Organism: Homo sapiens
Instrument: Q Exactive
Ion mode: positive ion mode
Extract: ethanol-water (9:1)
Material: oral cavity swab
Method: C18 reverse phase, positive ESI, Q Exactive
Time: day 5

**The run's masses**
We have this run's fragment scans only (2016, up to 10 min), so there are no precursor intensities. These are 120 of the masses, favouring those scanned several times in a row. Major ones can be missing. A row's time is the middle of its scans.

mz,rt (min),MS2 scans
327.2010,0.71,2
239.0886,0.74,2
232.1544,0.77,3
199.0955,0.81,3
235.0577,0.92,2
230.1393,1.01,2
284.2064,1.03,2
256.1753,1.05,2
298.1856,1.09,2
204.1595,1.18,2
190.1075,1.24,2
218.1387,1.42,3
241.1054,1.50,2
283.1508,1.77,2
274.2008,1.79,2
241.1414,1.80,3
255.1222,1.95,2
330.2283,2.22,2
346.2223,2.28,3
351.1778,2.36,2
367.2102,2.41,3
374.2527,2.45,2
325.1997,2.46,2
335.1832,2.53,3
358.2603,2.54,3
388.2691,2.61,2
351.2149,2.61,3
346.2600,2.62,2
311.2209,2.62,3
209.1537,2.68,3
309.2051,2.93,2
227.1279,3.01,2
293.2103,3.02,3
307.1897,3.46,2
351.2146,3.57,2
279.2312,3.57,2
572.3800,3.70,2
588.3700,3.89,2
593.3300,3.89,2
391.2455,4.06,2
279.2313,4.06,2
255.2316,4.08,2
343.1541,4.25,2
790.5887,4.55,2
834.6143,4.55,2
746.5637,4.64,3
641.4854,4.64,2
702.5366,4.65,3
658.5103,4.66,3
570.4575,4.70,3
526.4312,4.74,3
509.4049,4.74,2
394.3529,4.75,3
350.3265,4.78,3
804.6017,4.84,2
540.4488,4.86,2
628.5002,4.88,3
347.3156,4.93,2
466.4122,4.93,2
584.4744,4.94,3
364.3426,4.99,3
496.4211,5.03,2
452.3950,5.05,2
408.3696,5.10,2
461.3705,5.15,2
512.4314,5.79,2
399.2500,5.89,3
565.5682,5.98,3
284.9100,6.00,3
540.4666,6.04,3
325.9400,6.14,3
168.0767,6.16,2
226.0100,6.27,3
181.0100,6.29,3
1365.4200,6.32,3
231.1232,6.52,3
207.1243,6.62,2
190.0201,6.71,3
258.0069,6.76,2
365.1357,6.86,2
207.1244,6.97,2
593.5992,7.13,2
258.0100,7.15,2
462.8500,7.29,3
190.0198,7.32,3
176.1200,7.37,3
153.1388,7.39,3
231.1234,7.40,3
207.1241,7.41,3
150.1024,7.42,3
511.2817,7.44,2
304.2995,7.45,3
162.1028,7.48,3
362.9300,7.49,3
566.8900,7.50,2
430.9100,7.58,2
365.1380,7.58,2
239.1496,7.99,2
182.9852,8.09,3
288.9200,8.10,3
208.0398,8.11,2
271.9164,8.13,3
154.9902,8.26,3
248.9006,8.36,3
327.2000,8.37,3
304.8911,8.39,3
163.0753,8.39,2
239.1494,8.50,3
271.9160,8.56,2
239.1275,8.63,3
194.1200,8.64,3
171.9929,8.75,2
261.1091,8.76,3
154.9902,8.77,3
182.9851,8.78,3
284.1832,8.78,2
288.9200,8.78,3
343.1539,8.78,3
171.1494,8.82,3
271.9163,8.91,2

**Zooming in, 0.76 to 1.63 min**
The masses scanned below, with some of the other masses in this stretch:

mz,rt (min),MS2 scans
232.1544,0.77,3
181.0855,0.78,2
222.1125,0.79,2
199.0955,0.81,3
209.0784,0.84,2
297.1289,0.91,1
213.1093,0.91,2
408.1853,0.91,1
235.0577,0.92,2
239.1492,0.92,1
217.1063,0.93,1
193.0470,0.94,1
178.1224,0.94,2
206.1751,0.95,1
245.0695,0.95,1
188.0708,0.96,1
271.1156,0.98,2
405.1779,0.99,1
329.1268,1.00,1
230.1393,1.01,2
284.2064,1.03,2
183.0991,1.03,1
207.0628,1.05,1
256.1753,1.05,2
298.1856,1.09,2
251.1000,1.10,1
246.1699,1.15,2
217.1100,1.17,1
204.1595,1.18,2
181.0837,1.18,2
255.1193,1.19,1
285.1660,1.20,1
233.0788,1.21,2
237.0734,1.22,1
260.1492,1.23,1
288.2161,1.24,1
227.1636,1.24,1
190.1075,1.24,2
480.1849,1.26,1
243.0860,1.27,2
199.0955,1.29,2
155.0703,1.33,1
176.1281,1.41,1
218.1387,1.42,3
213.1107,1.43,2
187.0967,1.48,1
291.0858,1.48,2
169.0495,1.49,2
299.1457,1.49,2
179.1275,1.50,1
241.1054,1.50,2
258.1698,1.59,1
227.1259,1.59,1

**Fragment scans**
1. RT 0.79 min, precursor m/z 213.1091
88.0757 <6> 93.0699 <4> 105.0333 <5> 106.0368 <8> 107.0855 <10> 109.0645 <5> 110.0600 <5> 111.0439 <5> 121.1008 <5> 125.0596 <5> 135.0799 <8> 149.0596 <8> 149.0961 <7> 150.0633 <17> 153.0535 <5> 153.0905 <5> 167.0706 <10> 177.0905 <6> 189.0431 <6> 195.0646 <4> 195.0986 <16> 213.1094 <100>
Precursor loses H2O to 195.0986. Ion formula probably C9H18NaO4+. The call may need more than this one scan.

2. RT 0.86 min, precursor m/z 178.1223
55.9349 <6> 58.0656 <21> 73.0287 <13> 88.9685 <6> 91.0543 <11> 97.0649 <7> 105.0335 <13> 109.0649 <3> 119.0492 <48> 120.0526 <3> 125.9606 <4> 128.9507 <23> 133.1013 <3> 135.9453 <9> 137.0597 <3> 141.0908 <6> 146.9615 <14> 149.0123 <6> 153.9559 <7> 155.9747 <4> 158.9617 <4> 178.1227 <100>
Precursor loses C3H9N to 119.0492. C11H16NO+; most likely C11H16NO as [M]+. No structure assigned. (p = 0.81).
Candidates for C11H16NO [M]+, with the chance of each: trimethyl(phenacyl)azanium, C[N+](C)(C)CC(=O)c1ccccc1: 0.51 | other: 0.49

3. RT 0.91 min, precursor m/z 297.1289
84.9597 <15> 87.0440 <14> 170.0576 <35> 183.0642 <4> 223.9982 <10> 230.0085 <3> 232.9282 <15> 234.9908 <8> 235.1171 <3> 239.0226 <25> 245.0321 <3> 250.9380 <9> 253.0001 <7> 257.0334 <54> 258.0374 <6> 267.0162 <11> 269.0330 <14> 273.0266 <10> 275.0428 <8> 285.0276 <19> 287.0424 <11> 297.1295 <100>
By mass alone: 87.0440 C4H7O2+. No confident formula. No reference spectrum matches.

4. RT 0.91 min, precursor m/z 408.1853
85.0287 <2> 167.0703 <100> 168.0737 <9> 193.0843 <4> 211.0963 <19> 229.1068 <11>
Peaks explained: 211.0963 C11H15O4+, 167.0703 C9H11O3+. Tentatively COc1cc(CC(O)CO)cc(OC)c1OC1OC(CO)C(O)C(O)C1O or a related isomer (C17H26O10, [M+NH4]+). (p = 0.53)

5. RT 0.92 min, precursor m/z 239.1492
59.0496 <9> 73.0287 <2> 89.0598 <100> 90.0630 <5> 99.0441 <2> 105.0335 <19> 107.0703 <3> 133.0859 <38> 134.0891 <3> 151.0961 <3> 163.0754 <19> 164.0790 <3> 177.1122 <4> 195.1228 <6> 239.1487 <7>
Assigned product ions: 195.1228 C8H19O5+, 177.1122 C8H17O4+, 133.0859 C6H13O3+, 105.0335 C7H5O+, 89.0598 C4H9O2+, 59.0496 C3H7O+. Likely pentaethylene glycol, OCCOCCOCCOCCOCCO or a close isomer (C10H22O6, [M+H]+). (p = 0.73).
Candidates for C10H22O6 [M+H]+, with the chance of each: pentaethylene glycol, OCCOCCOCCOCCOCCO: 0.46 | other: 0.54

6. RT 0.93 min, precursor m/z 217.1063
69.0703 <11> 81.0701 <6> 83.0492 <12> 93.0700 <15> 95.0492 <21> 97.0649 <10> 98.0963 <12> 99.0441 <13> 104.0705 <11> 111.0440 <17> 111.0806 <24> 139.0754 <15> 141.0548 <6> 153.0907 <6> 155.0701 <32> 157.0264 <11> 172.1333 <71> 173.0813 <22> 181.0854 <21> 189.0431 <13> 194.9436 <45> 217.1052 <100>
Ion formula probably C9H14N4NaO+. This scan alone may not settle the call.

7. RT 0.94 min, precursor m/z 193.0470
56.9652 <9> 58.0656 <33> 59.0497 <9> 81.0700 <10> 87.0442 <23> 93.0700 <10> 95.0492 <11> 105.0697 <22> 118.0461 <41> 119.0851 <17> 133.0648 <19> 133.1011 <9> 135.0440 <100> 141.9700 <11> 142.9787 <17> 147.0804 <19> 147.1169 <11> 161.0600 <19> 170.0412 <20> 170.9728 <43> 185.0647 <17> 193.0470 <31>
Composition C8H10NaO4+; not identified further. Another ion of the same compound would help confirm this.

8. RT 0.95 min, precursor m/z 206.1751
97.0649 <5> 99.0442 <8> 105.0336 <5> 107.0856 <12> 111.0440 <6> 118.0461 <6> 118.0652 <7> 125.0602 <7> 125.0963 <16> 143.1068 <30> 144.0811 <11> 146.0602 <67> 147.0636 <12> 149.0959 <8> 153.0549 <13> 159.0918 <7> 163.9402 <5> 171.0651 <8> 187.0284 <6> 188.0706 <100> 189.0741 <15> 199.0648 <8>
Composition C10H24NO3+; not identified further. This scan alone may not settle the call. Some main peaks are unassigned, so the spectrum may be mixed.

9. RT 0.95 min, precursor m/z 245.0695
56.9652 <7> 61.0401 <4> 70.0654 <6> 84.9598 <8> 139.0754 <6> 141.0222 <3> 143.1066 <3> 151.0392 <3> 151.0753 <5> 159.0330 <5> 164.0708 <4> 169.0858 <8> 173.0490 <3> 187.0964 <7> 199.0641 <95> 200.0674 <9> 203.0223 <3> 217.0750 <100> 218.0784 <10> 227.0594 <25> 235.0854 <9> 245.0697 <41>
Reads as metal adduct ion. (p = 0.66)

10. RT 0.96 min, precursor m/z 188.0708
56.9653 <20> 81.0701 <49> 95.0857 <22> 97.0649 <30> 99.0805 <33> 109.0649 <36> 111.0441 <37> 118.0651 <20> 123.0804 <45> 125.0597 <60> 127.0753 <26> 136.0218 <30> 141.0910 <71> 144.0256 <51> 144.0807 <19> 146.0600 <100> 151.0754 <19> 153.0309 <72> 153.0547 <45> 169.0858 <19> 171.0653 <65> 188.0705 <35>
Precursor loses C2H2O to 146.0600, CO2 to 144.0807. Assigned ions: 146.0600 C9H8NO+, 144.0807 C10H10N+, 118.0651 C8H8N+, 111.0441 C6H7O2+. Ion formula probably C11H10NO2+. Some main peaks are unassigned, so the spectrum may be mixed.

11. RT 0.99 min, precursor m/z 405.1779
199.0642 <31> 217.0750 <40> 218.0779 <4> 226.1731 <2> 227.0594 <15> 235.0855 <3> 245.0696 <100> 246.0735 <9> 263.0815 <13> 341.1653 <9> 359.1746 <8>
Ranked ion formulas (unconfirmed): C17H30N2O7P+, score 0.13. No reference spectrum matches.

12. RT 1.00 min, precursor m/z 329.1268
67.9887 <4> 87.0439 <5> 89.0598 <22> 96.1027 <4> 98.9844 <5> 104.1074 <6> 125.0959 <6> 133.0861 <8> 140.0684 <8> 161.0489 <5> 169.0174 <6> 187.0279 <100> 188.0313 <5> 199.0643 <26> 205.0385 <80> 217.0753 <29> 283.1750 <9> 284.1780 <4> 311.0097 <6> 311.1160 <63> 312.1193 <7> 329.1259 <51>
Precursor loses H2O to 311.1160. By mass alone: 104.1074 C5H14NO+, 89.0598 C4H9O2+. Often a marker: 89.0598 (polyethylene glycol unit); isomers are possible. No confident formula. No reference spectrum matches.

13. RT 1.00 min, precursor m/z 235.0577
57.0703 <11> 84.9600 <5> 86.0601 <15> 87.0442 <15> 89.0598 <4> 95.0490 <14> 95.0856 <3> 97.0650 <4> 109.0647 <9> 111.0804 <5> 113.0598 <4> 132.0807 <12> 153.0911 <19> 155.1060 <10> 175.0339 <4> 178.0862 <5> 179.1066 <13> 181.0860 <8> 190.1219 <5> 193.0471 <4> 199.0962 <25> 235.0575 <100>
Precursor loses C2H2O to 193.0471. Composition C10H12NaO5+; not identified further. Another ion of the same compound would help confirm this.

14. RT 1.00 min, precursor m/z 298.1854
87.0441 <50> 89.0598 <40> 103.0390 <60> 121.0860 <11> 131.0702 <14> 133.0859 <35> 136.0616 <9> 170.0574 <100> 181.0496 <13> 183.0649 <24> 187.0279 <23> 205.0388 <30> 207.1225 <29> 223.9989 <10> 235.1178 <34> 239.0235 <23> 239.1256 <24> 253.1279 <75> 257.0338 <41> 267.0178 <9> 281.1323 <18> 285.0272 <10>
Precursor loses C2H7N to 253.1279, C3H9NO2 to 207.1225. Peaks explained: 253.1279 C10H21O7+, 103.0390 C4H7O3+, 89.0598 C4H9O2+, 87.0441 C4H7O2+. C12H28NO7+; most likely C12H24O7 as [M+NH4]+. No structure assigned. (p = 0.78)

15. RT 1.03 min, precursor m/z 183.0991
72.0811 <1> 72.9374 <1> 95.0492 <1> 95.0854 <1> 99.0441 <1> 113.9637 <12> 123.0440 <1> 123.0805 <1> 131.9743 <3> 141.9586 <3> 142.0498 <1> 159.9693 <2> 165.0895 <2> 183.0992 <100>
Precursor loses H2O to 165.0895. Composition C6H11N6O+; not identified further. This scan alone may not settle the call.

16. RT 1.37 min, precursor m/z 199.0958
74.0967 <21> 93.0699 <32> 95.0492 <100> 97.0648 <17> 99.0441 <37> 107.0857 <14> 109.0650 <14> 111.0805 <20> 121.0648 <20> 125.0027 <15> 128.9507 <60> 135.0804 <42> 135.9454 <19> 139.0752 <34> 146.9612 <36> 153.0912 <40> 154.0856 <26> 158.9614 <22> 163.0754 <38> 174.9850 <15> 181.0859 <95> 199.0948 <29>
Precursor loses H2O to 181.0859, 2 H2O to 163.0754, CH2O2 to 153.0912, CH2O2 + H2O to 135.0804. C10H15O4+; most likely C10H14O4 as [M+H]+. No structure assigned. This scan alone may not settle the call. (p = 0.86).
Candidates for C10H14O4 [M+H]+, with the chance of each: 1-(2-methyl-5-oxooxolan-2-yl)pentane-1,4-dione, CC(=O)CCC(=O)C1(C)CCC(=O)O1: 0.32 | 2-(3-carboxy-2-hydroxypropyl)-3-methyl-2-cyclopentenone, CC1=C(CC(O)CC(=O)O)C(=O)CC1: 0.05 | Stagonolide d, CC1OC(=O)CCC(O)C=CC2OC12: 0.04 | other: 0.59

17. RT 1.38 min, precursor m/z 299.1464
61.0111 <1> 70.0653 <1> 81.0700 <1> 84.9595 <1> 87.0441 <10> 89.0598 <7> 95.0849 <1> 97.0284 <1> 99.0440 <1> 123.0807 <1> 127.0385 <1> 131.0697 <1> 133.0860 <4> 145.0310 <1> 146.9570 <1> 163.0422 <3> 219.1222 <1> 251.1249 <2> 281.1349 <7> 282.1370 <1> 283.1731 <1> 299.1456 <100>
Precursor loses H2O to 281.1349. C13H24NaO6+; most likely C13H24O6 as [M+Na]+. No structure assigned. This scan alone may not settle the call. (p = 0.86)

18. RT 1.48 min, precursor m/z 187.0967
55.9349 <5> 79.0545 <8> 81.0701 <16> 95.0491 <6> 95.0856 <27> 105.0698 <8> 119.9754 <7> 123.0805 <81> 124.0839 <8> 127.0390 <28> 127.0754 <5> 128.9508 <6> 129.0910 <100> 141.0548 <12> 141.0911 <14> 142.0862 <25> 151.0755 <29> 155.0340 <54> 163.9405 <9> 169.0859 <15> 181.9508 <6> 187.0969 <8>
Precursor loses H2O to 169.0859, 2 H2O to 151.0755, CH2O2 to 141.0911, CH2O2 + H2O to 123.0805. Assigned ions: 151.0755 C9H11O2+, 129.0910 C7H13O2+, 123.0805 C8H11O+. C9H15O4+; most likely C9H14O4 as [M+H]+. No structure assigned. (p = 0.85)

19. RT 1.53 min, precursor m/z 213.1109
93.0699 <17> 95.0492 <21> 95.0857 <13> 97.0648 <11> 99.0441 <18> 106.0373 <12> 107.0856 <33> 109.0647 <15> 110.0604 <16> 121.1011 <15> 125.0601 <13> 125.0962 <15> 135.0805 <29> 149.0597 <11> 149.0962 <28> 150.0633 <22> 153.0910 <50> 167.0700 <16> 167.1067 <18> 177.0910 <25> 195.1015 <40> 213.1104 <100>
Precursor loses H2O to 195.1015, 2 H2O to 177.0910, CH2O2 to 167.1067, C2H4O2 to 153.0910. By mass alone: 125.0601 C7H9O2+, 121.1011 C9H13+, 107.0856 C8H11+, 95.0857 C7H11+, 93.0699 C7H9+. No confident formula. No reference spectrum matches.

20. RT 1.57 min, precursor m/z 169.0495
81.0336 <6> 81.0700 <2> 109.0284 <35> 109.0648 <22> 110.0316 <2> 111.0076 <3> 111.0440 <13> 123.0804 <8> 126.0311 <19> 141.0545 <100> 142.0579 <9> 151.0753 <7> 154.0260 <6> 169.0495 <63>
Precursor loses CO to 141.0545, C2H4O2 to 109.0284. Peaks explained: 141.0545 C7H9O3+, 111.0440 C6H7O2+, 109.0284 C6H5O2+, 81.0336 C5H5O+. C8H9O4+; most likely C8H8O4 as [M+H]+. No structure assigned. (p = 0.82)

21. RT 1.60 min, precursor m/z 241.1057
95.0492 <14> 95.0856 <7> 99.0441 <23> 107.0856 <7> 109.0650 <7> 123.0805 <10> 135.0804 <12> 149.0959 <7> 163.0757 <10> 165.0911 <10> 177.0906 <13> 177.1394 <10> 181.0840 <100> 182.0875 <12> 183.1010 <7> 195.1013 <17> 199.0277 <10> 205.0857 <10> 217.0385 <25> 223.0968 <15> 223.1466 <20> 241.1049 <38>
Precursor loses CH2O2 to 195.1013, C2H4O2 to 181.0840, CH2O2 + H2O to 177.0906. Composition C12H17O5+; not identified further. This scan alone may not settle the call. Some main peaks are unassigned, so the spectrum may be mixed.

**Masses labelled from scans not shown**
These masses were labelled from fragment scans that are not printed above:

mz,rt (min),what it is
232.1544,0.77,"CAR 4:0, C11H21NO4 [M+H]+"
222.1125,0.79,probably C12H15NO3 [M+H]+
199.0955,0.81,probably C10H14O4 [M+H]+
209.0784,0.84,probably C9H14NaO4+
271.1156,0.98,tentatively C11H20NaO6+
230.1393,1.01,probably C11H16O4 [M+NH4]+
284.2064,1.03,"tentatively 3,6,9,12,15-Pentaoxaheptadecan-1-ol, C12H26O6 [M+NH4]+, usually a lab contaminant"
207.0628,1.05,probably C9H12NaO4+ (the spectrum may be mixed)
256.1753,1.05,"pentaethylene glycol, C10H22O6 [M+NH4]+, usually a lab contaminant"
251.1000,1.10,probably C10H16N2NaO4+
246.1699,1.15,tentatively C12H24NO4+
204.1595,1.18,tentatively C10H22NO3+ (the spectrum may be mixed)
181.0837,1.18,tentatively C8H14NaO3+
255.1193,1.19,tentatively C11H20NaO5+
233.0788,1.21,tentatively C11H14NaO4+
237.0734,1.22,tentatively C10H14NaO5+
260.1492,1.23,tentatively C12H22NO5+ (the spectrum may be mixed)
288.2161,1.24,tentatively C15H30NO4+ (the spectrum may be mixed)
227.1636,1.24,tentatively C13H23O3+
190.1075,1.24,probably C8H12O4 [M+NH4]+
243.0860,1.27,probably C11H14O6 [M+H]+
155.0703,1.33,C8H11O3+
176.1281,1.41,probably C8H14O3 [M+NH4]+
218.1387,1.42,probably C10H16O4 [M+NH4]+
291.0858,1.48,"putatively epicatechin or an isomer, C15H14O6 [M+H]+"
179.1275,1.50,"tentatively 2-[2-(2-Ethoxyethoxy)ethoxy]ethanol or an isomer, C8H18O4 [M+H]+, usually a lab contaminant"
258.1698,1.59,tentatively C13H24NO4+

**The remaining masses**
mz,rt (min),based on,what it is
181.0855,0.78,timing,probably [M+H-H2O]+ of the molecule that gives 199.0955 (C10H14O4)
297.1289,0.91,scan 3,unknown
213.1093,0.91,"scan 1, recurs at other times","tentatively C9H18NaO4+ (perhaps background, or a peak's tail)"
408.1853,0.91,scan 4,"tentatively COc1cc(CC(O)CO)cc(OC)c1OC1OC(CO)C(O)C(O)C1O or an isomer, C17H26O10 [M+NH4]+"
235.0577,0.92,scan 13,probably C10H12NaO5+
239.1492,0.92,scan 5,"likely pentaethylene glycol or an isomer, C10H22O6 [M+H]+, usually a lab contaminant"
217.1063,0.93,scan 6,tentatively C9H14N4NaO+
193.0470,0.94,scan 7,probably C8H10NaO4+
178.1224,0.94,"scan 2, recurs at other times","probably C11H16NO [M]+ (perhaps background, or a peak's tail)"
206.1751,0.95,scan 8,probably C10H24NO3+ (the spectrum may be mixed)
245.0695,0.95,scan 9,probably a metal adduct ion
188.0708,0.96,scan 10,tentatively C11H10NO2+ (the spectrum may be mixed)
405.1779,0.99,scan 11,unknown
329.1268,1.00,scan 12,unknown
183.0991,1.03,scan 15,probably C6H11N6O+
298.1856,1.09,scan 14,probably C12H24O7 [M+NH4]+
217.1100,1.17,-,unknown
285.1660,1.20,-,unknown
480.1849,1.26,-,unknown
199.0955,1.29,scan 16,probably C10H14O4 [M+H]+
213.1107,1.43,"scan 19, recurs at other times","unknown (perhaps background, or a peak's tail)"
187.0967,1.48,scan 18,probably C9H14O4 [M+H]+
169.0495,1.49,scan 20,probably C8H8O4 [M+H]+
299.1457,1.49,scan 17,probably C13H24O6 [M+Na]+
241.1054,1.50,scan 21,probably C12H17O5+ (the spectrum may be mixed)
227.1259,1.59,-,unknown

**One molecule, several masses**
- At 0.81 min, 2 masses probably come from one molecule, C10H14O4: 199.0955 [M+H]+ and 181.0855 [M+H-H2O]+.